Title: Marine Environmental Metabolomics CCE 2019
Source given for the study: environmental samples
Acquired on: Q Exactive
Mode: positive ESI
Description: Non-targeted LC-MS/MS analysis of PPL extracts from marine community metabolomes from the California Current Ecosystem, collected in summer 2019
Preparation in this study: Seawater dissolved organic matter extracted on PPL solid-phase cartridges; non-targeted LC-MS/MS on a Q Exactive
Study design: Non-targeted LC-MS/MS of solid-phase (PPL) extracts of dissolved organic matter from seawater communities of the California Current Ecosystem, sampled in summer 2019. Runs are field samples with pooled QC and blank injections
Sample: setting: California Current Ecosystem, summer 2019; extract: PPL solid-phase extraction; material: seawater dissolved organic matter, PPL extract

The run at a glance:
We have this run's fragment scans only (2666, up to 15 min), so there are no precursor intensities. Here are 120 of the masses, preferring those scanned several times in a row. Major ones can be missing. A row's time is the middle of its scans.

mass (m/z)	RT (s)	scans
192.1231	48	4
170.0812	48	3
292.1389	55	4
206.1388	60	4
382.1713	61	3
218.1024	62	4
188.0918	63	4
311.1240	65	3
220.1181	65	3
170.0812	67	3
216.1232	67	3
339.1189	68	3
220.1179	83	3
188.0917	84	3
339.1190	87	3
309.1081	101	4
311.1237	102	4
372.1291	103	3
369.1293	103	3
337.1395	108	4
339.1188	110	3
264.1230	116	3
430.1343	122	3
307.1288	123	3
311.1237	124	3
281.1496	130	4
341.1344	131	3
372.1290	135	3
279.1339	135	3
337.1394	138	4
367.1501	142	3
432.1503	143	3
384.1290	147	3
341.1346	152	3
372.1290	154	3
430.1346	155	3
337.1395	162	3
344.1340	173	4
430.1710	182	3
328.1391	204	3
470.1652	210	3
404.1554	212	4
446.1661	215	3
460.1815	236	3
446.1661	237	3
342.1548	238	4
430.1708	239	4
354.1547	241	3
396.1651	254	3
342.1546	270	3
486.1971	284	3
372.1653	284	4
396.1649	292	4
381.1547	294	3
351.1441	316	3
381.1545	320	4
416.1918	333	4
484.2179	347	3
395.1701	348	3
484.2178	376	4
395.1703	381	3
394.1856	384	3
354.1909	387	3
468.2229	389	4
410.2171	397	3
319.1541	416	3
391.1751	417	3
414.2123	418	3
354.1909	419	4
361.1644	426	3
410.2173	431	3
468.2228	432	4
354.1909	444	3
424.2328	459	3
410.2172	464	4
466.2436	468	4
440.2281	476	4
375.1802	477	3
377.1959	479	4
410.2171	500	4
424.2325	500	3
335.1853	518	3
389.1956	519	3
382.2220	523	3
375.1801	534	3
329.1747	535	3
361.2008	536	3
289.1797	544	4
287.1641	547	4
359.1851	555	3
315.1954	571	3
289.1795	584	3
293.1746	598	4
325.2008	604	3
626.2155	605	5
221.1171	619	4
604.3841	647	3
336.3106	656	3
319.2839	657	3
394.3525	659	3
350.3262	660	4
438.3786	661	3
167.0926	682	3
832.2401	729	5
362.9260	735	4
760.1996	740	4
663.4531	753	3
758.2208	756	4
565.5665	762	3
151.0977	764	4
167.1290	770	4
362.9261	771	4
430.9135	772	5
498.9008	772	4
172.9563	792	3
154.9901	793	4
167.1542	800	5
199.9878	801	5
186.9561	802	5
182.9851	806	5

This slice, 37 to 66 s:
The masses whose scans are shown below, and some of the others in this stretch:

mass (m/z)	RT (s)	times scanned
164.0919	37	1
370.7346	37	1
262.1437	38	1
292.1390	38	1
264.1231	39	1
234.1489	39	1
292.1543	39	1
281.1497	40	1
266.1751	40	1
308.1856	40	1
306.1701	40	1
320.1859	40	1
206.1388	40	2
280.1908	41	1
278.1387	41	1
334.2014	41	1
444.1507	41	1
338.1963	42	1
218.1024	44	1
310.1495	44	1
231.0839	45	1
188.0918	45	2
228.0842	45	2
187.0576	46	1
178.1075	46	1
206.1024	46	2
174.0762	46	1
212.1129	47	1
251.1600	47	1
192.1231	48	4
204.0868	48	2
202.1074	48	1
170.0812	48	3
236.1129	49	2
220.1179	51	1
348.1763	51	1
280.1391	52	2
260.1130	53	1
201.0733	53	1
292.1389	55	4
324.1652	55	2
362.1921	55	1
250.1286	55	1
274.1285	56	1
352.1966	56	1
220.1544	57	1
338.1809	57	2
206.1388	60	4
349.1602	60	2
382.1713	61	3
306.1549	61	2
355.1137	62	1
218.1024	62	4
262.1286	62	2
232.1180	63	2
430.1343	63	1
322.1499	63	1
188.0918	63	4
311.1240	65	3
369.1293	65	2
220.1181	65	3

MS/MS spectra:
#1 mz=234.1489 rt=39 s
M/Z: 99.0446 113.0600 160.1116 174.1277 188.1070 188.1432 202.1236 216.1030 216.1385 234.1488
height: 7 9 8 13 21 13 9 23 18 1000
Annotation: Ion formula C14H20NO2+; adduct and structure open. Estimated probability 1.00.
Fragment ions: 234.1488 C14H20NO2+ precursor; 216.1385 C14H18NO+ loss of H2O; 202.1236 C13H16NO+ loss of CH4O; 188.1432 C13H18N+ loss of CH2O2; 188.1070 C12H14NO+ loss of C2H6O; 174.1277 C12H16N+ loss of C2H4O2; 113.0600 C6H9O2+; 99.0446 C5H7O2+

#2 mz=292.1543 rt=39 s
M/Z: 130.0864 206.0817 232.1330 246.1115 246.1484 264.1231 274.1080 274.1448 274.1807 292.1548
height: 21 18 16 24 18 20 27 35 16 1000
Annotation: C16H22NO4+; most likely C16H21NO4 as [M+H]+. No structure assigned. Estimated probability 0.78.
Fragment ions: 292.1548 C16H22NO4+ precursor; 274.1448 C16H20NO3+ loss of H2O; 264.1231 C14H18NO4+ loss of C2H4; 232.1330 C14H18NO2+ loss of C2H4O2; 206.0817 C11H12NO3+ loss of C5H10O; 130.0864 C6H12NO2+
Possible structures for C16H21NO4 [M+H]+ (probability): 4-cyano-4-(3,4-dimethoxyphenyl)-5-methylhexanoic acid, COc1ccc(C(C#N)(CCC(=O)O)C(C)C)cc1OC, p=0.11; other, p=0.89

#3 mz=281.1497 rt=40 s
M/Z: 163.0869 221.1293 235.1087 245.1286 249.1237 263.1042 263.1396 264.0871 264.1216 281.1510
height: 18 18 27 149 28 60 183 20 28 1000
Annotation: Ion formula C14H21N2O4+; adduct and structure open. Estimated probability 0.99.
Fragment ions: 281.1510 C14H21N2O4+ precursor; 263.1396 C14H19N2O3+ loss of H2O; 249.1237 C13H17N2O3+ loss of CH4O; 245.1286 C14H17N2O2+ loss of 2 H2O; 235.1087 C12H15N2O3+ loss of C2H6O; 221.1293 C12H17N2O2+ loss of C2H4O2; 163.0869 C9H11N2O+
Possible structures for C14H20N2O4 [M+H]+ (probability): NCCCC(NC(Cc1ccccc1)C(=O)O)C(=O)O, p=0.15; 2,5-bis(propylamino)terephthalic acid, CCCNc1cc(C(=O)O)c(NCCC)cc1C(=O)O, p=0.09; other, p=0.76

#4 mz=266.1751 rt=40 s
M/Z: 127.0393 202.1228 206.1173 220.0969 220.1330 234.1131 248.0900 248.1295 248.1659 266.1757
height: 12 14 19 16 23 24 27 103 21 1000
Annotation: Best ion formula, uncertain: C15H24NO3+.

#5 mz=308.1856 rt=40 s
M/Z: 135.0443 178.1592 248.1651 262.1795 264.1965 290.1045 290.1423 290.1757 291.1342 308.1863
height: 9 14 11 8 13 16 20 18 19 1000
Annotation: C17H26NO4+; most likely C17H25NO4 as [M+H]+. No structure assigned. A better scan would help confirm this. Estimated probability 0.74.
Fragment ions: 308.1863 C17H26NO4+ precursor; 290.1757 C17H24NO3+ loss of H2O; 264.1965 C16H26NO2+ loss of CO2; 248.1651 C15H22NO2+ loss of C2H4O2; 178.1592 C12H20N+; 135.0443 C8H7O2+

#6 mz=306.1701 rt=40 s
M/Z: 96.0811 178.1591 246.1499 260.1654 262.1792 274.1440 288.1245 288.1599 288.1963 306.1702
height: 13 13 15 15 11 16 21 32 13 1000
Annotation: Ion formula C17H24NO4+; adduct and structure open. Estimated probability 0.99.
Fragment ions: 306.1702 C17H24NO4+ precursor; 288.1599 C17H22NO3+ loss of H2O; 274.1440 C16H20NO3+ loss of CH4O; 260.1654 C16H22NO2+ loss of CH2O2; 246.1499 C15H20NO2+ loss of C2H4O2; 178.1591 C12H20N+; 96.0811 C6H10N+

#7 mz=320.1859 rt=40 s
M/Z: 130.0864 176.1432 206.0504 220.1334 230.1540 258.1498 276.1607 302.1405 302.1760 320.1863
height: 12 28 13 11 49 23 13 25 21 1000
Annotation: Best ion formula, uncertain: C18H26NO4+. Estimated probability 0.67.
Fragment ions: 320.1863 C18H26NO4+ precursor; 302.1760 C18H24NO3+ loss of H2O; 276.1607 C16H22NO3+ loss of C2H4O; 258.1498 C16H20NO2+ loss of C2H6O2; 230.1540 C15H20NO+ loss of C3H6O3; 220.1334 C13H18NO2+; 176.1432 C12H18N+; 130.0864 C6H12NO2+

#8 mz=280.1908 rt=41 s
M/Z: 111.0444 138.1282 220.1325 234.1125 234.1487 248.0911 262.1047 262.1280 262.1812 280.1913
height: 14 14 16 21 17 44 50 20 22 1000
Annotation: Best ion formula, uncertain: C16H26NO3+. This ion alone may not settle the call.

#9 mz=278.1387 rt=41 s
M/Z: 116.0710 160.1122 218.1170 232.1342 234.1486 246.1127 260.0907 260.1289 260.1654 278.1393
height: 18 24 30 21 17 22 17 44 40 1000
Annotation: Ion formula C15H20NO4+; adduct and structure open. Estimated probability 0.99.
Fragment ions: 278.1393 C15H20NO4+ precursor; 260.1289 C15H18NO3+ loss of H2O; 246.1127 C14H16NO3+ loss of CH4O; 232.1342 C14H18NO2+ loss of CH2O2; 160.1122 C11H14N+; 116.0710 C5H10NO2+

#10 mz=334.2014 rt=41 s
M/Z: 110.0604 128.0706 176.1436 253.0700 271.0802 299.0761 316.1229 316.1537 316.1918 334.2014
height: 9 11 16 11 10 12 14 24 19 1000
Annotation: Best ion formula, uncertain: C19H28NO4+. Estimated probability 0.85.
Fragment ions: 334.2014 C19H28NO4+ precursor; 316.1918 C19H26NO3+ loss of H2O; 176.1436 C12H18N+; 128.0706 C6H10NO2+; 110.0604 C6H8NO+
Possible structures for C19H27NO4 [M+H]+ (probability): Drotebanol, COc1ccc2c(c1OC)C13CCN(C)C(C2)C1(O)CCC(O)C3, p=0.08; COc1ccc(C23CCN(C)C2CC(O)C(C(C)=O)C3)cc1OC, p=0.03; other, p=0.89

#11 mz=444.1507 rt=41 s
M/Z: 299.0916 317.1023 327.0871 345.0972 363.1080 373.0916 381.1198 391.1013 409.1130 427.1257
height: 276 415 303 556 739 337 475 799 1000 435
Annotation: C19H26NO11+; most likely C19H22O11 as [M+NH4]+. No structure assigned. Estimated probability 0.98.
Fragment ions: 427.1257 C19H23O11+ loss of NH3; 409.1130 C19H21O10+ loss of H2O + NH3; 381.1198 C18H21O9+ loss of CH5NO2; 373.0916 C19H17O8+; 363.1080 C18H19O8+; 345.0972 C18H17O7+; 327.0871 C18H15O6+; 317.1023 C17H17O6+; 299.0916 C17H15O5+

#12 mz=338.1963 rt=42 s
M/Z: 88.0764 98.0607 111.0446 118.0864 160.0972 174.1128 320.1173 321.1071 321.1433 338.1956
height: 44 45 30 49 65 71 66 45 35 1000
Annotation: Best ion formula, uncertain: C18H28NO5+. This ion alone may not settle the call. Estimated probability 0.80.
Fragment ions: 338.1956 C18H28NO5+ precursor; 174.1128 C8H16NO3+; 160.0972 C7H14NO3+; 118.0864 C5H12NO2+; 111.0446 C6H7O2+; 98.0607 C5H8NO+; 88.0764 C4H10NO+

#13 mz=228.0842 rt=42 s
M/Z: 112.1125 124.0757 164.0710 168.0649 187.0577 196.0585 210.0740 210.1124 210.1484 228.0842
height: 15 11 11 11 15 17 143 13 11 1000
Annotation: C8H15NNaO5+; most likely C8H15NO5 as [M+Na]+. No structure assigned. Estimated probability 0.72.
Fragment ions: 228.0842 C8H15NNaO5+ precursor; 210.0740 C8H13NNaO4+ loss of H2O; 196.0585 C7H11NNaO4+ loss of CH4O; 187.0577 C6H12NaO5+ loss of C2H3N; 124.0757 C7H10NO+

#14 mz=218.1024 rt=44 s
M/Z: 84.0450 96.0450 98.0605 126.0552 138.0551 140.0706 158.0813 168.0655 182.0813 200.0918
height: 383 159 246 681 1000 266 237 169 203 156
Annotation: Ion formula C9H16NO5+; adduct and structure open. Estimated probability 1.00.
Fragment ions: 200.0918 C9H14NO4+ loss of H2O; 182.0813 C9H12NO3+ loss of 2 H2O; 168.0655 C8H10NO3+; 158.0813 C7H12NO3+ loss of C2H4O2; 140.0706 C7H10NO2+ loss of C2H6O3; 138.0551 C7H8NO2+; 126.0552 C6H8NO2+ loss of C3H8O3; 98.0605 C5H8NO+; 96.0450 C5H6NO+; 84.0450 C4H6NO+

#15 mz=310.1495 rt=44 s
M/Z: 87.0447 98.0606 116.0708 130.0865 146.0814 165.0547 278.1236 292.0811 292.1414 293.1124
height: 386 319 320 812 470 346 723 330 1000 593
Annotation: C12H24NO8+; most likely C12H23NO8 as [M+H]+. No structure assigned. Estimated probability 0.88.
Fragment ions: 278.1236 C11H20NO7+ loss of CH4O; 165.0547 C9H9O3+; 146.0814 C6H12NO3+; 130.0865 C6H12NO2+; 116.0708 C5H10NO2+; 98.0606 C5H8NO+; 87.0447 C4H7O2+

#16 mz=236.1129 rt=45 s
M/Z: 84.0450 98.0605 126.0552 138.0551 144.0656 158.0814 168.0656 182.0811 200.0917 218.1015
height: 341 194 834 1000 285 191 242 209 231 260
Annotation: [M+H]+ of C9H17NO6; probably Methyl 2-acetamido-2-deoxy-glucopyranoside, COC1OC(CO)C(O)C(O)C1NC(C)=O or a near isomer. Estimated probability 0.76.
Fragment ions: 200.0917 C9H14NO4+ loss of 2 H2O; 182.0811 C9H12NO3+ loss of 3 H2O; 168.0656 C8H10NO3+; 158.0814 C7H12NO3+ loss of C2H6O3; 144.0656 C6H10NO3+ loss of C3H8O3; 138.0551 C7H8NO2+; 126.0552 C6H8NO2+; 98.0605 C5H8NO+; 84.0450 C4H6NO+

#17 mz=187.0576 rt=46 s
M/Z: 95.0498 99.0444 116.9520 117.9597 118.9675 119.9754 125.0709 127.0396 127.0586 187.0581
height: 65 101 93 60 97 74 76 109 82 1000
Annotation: Best ion formula, uncertain: C6H12NaO5+. A better scan would help confirm this.

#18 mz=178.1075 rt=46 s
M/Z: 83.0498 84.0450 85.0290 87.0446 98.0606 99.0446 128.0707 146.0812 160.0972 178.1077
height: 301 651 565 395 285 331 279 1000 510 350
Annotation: C7H16NO4+; most likely C7H15NO4 as [M+H]+. No structure assigned. Estimated probability 0.91. Class: Organooxygen compounds.
Fragment ions: 178.1077 C7H16NO4+ precursor; 160.0972 C7H14NO3+ loss of H2O; 146.0812 C6H12NO3+ loss of CH4O; 128.0707 C6H10NO2+; 99.0446 C5H7O2+; 98.0606 C5H8NO+; 87.0446 C4H7O2+ loss of C3H9NO2; 85.0290 C4H5O2+; 84.0450 C4H6NO+; 83.0498 C5H7O+

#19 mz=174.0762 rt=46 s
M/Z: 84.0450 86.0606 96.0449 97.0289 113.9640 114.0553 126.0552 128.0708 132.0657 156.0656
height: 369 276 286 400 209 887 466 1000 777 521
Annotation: C7H12NO4+; most likely C7H11NO4 as [M+H]+. No structure assigned. Estimated probability 0.94.
Fragment ions: 156.0656 C7H10NO3+ loss of H2O; 132.0657 C5H10NO3+ loss of C2H2O; 128.0708 C6H10NO2+ loss of CH2O2; 126.0552 C6H8NO2+ loss of CH4O2; 114.0553 C5H8NO2+ loss of C2H4O2; 97.0289 C5H5O2+ loss of C2H7NO2; 96.0449 C5H6NO+ loss of C2H6O3; 86.0606 C4H8NO+ loss of C3H4O3; 84.0450 C4H6NO+ loss of C3H6O3

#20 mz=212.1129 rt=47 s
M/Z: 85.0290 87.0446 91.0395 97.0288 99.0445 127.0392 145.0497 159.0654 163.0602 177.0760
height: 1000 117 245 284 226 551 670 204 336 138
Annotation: C7H18NO6+; most likely C7H14O6 as [M+NH4]+. No structure assigned. Estimated probability 0.97.
Fragment ions: 177.0760 C7H13O5+ loss of H2O + NH3; 163.0602 C6H11O5+; 159.0654 C7H11O4+ loss of 2 H2O + NH3; 145.0497 C6H9O4+; 127.0392 C6H7O3+; 99.0445 C5H7O2+; 97.0288 C5H5O2+; 91.0395 C3H7O3+; 87.0446 C4H7O2+; 85.0290 C4H5O2+
Possible structures for C7H14O6 [M+NH4]+ (probability): Methyl beta-galactoside, COC1OC(CO)C(O)C(O)C1O, p=0.50; 1-(5-hydroxy-4-methoxy-1,3-dioxan-2-yl)ethane-1,2-diol, COC1OC(C(O)CO)OCC1O, p=0.11; other, p=0.39

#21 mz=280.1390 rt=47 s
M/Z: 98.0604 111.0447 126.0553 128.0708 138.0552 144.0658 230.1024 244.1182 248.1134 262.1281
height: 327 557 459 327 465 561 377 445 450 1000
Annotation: C11H22NO7+; most likely C11H21NO7 as [M+H]+. No structure assigned. Estimated probability 0.71.
Fragment ions: 248.1134 C10H18NO6+ loss of CH4O; 244.1182 C11H18NO5+ loss of 2 H2O; 230.1024 C10H16NO5+; 144.0658 C6H10NO3+; 138.0552 C7H8NO2+; 128.0708 C6H10NO2+; 126.0553 C6H8NO2+; 111.0447 C6H7O2+; 98.0604 C5H8NO+

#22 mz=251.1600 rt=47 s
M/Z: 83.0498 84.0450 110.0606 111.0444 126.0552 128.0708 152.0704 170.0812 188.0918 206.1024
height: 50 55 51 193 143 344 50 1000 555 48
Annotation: C10H23N2O5+; most likely C10H19NO5 as [M+NH4]+. No structure assigned. Estimated probability 0.80. Class: Organooxygen compounds.
Fragment ions: 206.1024 C8H16NO5+ loss of C2H7N; 188.0918 C8H14NO4+; 170.0812 C8H12NO3+; 152.0704 C8H10NO2+; 128.0708 C6H10NO2+; 126.0552 C6H8NO2+; 111.0444 C6H7O2+; 110.0606 C6H8NO+; 84.0450 C4H6NO+; 83.0498 C5H7O+

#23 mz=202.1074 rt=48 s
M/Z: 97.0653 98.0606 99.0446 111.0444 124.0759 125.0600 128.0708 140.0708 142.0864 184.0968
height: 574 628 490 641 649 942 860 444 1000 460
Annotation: Ion formula C9H16NO4+; adduct and structure open. Estimated probability 1.00.
Fragment ions: 184.0968 C9H14NO3+ loss of H2O; 142.0864 C7H12NO2+ loss of C2H4O2; 140.0708 C7H10NO2+ loss of C2H6O2; 128.0708 C6H10NO2+ loss of C3H6O2; 125.0600 C7H9O2+ loss of C2H7NO2; 124.0759 C7H10NO+ loss of C2H6O3; 111.0444 C6H7O2+ loss of C3H9NO2; 99.0446 C5H7O2+; 98.0606 C5H8NO+; 97.0653 C6H9O+

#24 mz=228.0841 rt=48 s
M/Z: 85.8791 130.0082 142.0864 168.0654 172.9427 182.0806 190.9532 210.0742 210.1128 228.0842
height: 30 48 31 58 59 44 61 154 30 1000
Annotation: Best ion formula, uncertain: C8H15NNaO5+.

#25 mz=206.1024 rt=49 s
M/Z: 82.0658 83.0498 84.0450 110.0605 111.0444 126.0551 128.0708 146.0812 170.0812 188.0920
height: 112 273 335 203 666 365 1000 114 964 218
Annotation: Comes out with scan 13, and together they fit one molecule, C8H15NO5, as [M+Na]+ there and [M+H]+ here. That would make the ion C8H16NO5+.
Fragment ions: 188.0920 C8H14NO4+ loss of H2O; 170.0812 C8H12NO3+ loss of 2 H2O; 146.0812 C6H12NO3+ loss of C2H4O2; 128.0708 C6H10NO2+ loss of C2H6O3; 126.0551 C6H8NO2+; 111.0444 C6H7O2+; 110.0605 C6H8NO+; 84.0450 C4H6NO+; 83.0498 C5H7O+; 82.0658 C5H8N+

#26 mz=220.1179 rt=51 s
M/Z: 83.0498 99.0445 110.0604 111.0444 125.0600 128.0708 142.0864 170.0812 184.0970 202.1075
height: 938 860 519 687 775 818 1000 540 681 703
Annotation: C9H18NO5+; most likely C9H17NO5 as [M+H]+. No structure assigned. Estimated probability 0.98.
Fragment ions: 202.1075 C9H16NO4+ loss of H2O; 184.0970 C9H14NO3+ loss of 2 H2O; 170.0812 C8H12NO3+; 142.0864 C7H12NO2+ loss of C2H6O3; 128.0708 C6H10NO2+ loss of C3H8O3; 125.0600 C7H9O2+; 111.0444 C6H7O2+; 110.0604 C6H8NO+; 99.0445 C5H7O2+; 83.0498 C5H7O+

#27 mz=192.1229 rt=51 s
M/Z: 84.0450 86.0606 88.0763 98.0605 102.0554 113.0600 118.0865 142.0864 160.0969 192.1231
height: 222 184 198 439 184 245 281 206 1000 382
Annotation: Ion formula C8H18NO4+; adduct and structure open. Estimated probability 1.00.
Fragment ions: 192.1231 C8H18NO4+ precursor; 160.0969 C7H14NO3+ loss of CH4O; 142.0864 C7H12NO2+; 118.0865 C5H12NO2+ loss of C3H6O2; 113.0600 C6H9O2+; 102.0554 C4H8NO2+ loss of C4H10O2; 98.0605 C5H8NO+; 88.0763 C4H10NO+; 86.0606 C4H8NO+; 84.0450 C4H6NO+

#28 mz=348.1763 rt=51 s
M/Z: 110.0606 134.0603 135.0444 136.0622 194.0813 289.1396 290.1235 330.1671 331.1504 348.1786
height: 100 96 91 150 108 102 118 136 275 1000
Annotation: Best ion formula, uncertain: C14H26N3O7+. Estimated probability 0.52.
Fragment ions: 348.1786 C14H26N3O7+ precursor; 331.1504 C14H23N2O7+ loss of NH3; 330.1671 C14H24N3O6+ loss of H2O; 290.1235 C12H20NO7+ loss of C2H6N2; 289.1396 C12H21N2O6+ loss of C2H5NO; 135.0444 C8H7O2+; 134.0603 C8H8NO+; 110.0606 C6H8NO+

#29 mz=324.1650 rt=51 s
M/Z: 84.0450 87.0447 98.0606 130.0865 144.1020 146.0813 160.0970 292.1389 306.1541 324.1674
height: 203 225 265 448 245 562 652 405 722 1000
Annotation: C13H26NO8+; most likely C13H25NO8 as [M+H]+. No structure assigned. Estimated probability 0.85.
Fragment ions: 324.1674 C13H26NO8+ precursor; 160.0970 C7H14NO3+; 146.0813 C6H12NO3+; 144.1020 C7H14NO2+; 130.0865 C6H12NO2+; 98.0606 C5H8NO+; 87.0447 C4H7O2+; 84.0450 C4H6NO+

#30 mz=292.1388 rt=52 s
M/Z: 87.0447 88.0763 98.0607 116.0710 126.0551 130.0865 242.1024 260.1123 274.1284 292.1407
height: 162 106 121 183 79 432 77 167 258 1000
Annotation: Ion formula C12H22NO7+; adduct and structure open. Estimated probability 0.99.
Fragment ions: 292.1407 C12H22NO7+ precursor; 274.1284 C12H20NO6+ loss of H2O; 242.1024 C11H16NO5+; 130.0865 C6H12NO2+; 126.0551 C6H8NO2+; 116.0710 C5H10NO2+; 98.0607 C5H8NO+; 88.0763 C4H10NO+; 87.0447 C4H7O2+

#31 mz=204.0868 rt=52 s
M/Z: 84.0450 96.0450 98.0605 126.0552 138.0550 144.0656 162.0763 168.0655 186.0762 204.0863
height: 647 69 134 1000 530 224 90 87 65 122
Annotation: Ion formula C8H14NO5+; adduct and structure open. Possibly formed in the source. Estimated probability 1.00.
Fragment ions: 204.0863 C8H14NO5+ precursor; 186.0762 C8H12NO4+ loss of H2O; 168.0655 C8H10NO3+ loss of 2 H2O; 162.0763 C6H12NO4+ loss of C2H2O; 144.0656 C6H10NO3+ loss of C2H4O2; 138.0550 C7H8NO2+; 126.0552 C6H8NO2+ loss of C2H6O3; 98.0605 C5H8NO+; 96.0450 C5H6NO+; 84.0450 C4H6NO+

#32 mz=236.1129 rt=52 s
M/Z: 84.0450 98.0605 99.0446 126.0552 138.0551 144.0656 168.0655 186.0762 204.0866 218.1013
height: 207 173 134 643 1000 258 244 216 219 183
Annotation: [M+H]+ of C9H17NO6; probably Methyl 2-acetamido-2-deoxy-glucopyranoside, COC1OC(CO)C(O)C(O)C1NC(C)=O or a near isomer. Estimated probability 0.77.
Fragment ions: 204.0866 C8H14NO5+ loss of CH4O; 186.0762 C8H12NO4+; 168.0655 C8H10NO3+; 144.0656 C6H10NO3+ loss of C3H8O3; 138.0551 C7H8NO2+; 126.0552 C6H8NO2+; 99.0446 C5H7O2+; 98.0605 C5H8NO+; 84.0450 C4H6NO+

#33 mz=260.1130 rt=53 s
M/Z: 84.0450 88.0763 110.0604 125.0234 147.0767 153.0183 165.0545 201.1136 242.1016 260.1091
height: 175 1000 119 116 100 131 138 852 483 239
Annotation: Best ion formula, uncertain: C11H18NO6+. Estimated probability 0.75.
Fragment ions: 201.1136 C10H17O4+ loss of CHNO2; 165.0545 C9H9O3+; 125.0234 C6H5O3+; 110.0604 C6H8NO+; 88.0763 C4H10NO+; 84.0450 C4H6NO+

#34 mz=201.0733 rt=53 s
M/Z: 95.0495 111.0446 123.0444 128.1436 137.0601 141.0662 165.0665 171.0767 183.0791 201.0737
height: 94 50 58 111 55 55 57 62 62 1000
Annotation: Best ion formula, uncertain: C7H14NaO5+. A better scan would help confirm this.

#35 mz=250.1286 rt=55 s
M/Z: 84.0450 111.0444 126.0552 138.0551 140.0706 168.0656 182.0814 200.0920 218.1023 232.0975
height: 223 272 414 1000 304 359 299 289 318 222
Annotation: C10H20NO6+; most likely C10H19NO6 as [M+H]+. No structure assigned. Estimated probability 0.95. Class: Organooxygen compounds.
Fragment ions: 218.1023 C9H16NO5+ loss of CH4O; 200.0920 C9H14NO4+; 182.0814 C9H12NO3+; 168.0656 C8H10NO3+; 140.0706 C7H10NO2+; 138.0551 C7H8NO2+; 126.0552 C6H8NO2+; 111.0444 C6H7O2+; 84.0450 C4H6NO+

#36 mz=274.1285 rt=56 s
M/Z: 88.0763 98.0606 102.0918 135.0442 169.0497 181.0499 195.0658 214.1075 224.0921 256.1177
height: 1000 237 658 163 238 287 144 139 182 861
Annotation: C12H20NO6+; most likely C12H19NO6 as [M+H]+. No structure assigned. Estimated probability 0.83.
Fragment ions: 224.0921 C11H14NO4+; 214.1075 C10H16NO4+ loss of C2H4O2; 195.0658 C10H11O4+; 181.0499 C9H9O4+; 169.0497 C8H9O4+; 135.0442 C8H7O2+; 102.0918 C5H12NO+; 98.0606 C5H8NO+; 88.0763 C4H10NO+

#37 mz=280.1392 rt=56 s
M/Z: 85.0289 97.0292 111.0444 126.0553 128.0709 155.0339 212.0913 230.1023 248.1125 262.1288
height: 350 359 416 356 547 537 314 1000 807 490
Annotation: Best ion formula, uncertain: C11H22NO7+. Estimated probability 0.72.
Fragment ions: 262.1288 C11H20NO6+ loss of H2O; 230.1023 C10H16NO5+; 128.0709 C6H10NO2+; 126.0553 C6H8NO2+; 111.0444 C6H7O2+; 97.0292 C5H5O2+; 85.0289 C4H5O2+
Possible structures (probability): COC1OC(C)C(NC(=O)C(O)CCO)C(O)C1O as [M+H]+, p=0.38; COC(=O)C=CCC1OC(CO)C(O)C(O)C1O as [M+NH4]+, p=0.06; COC1C(O)OC(C)C(NC(=O)C(O)CCO)C1O as [M+H]+, p=0.03; other, p=0.53

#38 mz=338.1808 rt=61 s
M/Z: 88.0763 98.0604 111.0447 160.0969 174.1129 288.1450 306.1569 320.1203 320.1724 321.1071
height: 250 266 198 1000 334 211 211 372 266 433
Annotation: C14H28NO8+; most likely C14H27NO8 as [M+H]+. No structure assigned. Estimated probability 0.93.
Fragment ions: 320.1724 C14H26NO7+ loss of H2O; 306.1569 C13H24NO7+ loss of CH4O; 288.1450 C13H22NO6+; 174.1129 C8H16NO3+; 160.0969 C7H14NO3+; 111.0447 C6H7O2+; 98.0604 C5H8NO+; 88.0763 C4H10NO+

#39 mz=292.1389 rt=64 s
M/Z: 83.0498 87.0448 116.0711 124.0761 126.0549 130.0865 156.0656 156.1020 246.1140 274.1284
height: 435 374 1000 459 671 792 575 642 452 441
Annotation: C12H22NO7+; most likely C12H21NO7 as [M+H]+. No structure assigned. Estimated probability 0.79.
Fragment ions: 274.1284 C12H20NO6+ loss of H2O; 156.1020 C8H14NO2+; 156.0656 C7H10NO3+; 130.0865 C6H12NO2+; 126.0549 C6H8NO2+; 124.0761 C7H10NO+; 116.0711 C5H10NO2+; 87.0448 C4H7O2+; 83.0498 C5H7O+

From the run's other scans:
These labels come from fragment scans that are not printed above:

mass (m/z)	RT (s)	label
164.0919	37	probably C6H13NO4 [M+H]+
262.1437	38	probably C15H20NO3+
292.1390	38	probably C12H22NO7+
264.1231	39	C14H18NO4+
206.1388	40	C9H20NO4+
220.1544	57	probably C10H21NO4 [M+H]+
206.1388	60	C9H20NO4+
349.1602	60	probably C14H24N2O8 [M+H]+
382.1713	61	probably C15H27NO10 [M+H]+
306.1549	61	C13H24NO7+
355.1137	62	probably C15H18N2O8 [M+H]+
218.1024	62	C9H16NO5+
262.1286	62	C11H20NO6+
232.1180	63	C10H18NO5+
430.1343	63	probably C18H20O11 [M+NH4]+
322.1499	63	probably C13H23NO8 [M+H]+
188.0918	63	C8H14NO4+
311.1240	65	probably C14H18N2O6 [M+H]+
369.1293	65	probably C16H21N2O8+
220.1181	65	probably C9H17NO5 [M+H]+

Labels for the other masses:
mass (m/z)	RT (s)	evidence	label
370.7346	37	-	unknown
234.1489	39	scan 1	C14H20NO2+
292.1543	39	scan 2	probably C16H21NO4 [M+H]+
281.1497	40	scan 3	C14H21N2O4+
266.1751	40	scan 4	tentatively C15H24NO3+
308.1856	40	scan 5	probably C17H25NO4 [M+H]+
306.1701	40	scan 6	C17H24NO4+
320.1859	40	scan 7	tentatively C18H26NO4+
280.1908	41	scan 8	tentatively C16H26NO3+
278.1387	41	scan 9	C15H20NO4+
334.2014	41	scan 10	tentatively C19H28NO4+
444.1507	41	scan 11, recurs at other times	probably C19H22O11 [M+NH4]+ (perhaps background, or a peak's tail)
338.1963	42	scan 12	tentatively C18H28NO5+
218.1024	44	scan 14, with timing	probably [M+H-H2O]+ of the molecule that gives 236.1129 (likely Methyl 2-acetamido-2-deoxy-glucopyranoside or an isomer)
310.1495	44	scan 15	probably C12H23NO8 [M+H]+
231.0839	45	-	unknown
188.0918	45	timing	probably [M+H-H2O]+ of the molecule that gives 206.1024 (C8H15NO5)
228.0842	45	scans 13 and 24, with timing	probably [M+Na]+ of the molecule that gives 206.1024 (C8H15NO5)
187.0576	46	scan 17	tentatively C6H12NaO5+
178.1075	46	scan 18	probably C7H15NO4 [M+H]+
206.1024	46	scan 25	probably C8H15NO5 [M+H]+
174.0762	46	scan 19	probably C7H11NO4 [M+H]+
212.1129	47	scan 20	probably C7H14O6 [M+NH4]+
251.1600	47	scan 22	probably C10H19NO5 [M+NH4]+
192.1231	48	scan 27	C8H18NO4+
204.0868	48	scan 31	C8H14NO5+
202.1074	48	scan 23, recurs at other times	C9H16NO4+ (perhaps background, or a peak's tail)
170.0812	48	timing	probably [M+H-2H2O]+ of the molecule that gives 206.1024 (C8H15NO5)
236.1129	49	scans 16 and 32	likely Methyl 2-acetamido-2-deoxy-glucopyranoside or an isomer, C9H17NO6 [M+H]+
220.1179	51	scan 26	probably C9H17NO5 [M+H]+
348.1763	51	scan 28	tentatively C14H26N3O7+
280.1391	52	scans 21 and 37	probably C11H21NO7 [M+H]+
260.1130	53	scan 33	tentatively C11H18NO6+
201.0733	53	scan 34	tentatively C7H14NaO5+
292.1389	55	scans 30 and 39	probably C12H21NO7 [M+H]+
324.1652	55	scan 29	probably C13H25NO8 [M+H]+
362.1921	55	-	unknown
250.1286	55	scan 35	probably C10H19NO6 [M+H]+
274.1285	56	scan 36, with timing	probably [M+H-H2O]+ of the molecule that gives 292.1389 (C12H21NO7)
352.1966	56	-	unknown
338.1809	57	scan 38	probably C14H27NO8 [M+H]+

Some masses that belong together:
- At 46 s, 4 masses probably come from one molecule, C8H15NO5: 206.1024 [M+H]+, 228.0842 [M+Na]+, 188.0918 [M+H-H2O]+ and 170.0812 [M+H-2H2O]+.
- At 49 s, 2 masses probably come from one molecule, likely Methyl 2-acetamido-2-deoxy-glucopyranoside or an isomer (C9H17NO6): 236.1129 [M+H]+ and 218.1024 [M+H-H2O]+.
- At 55 s, 2 masses probably come from one molecule, C12H21NO7: 292.1389 [M+H]+ and 274.1285 [M+H-H2O]+.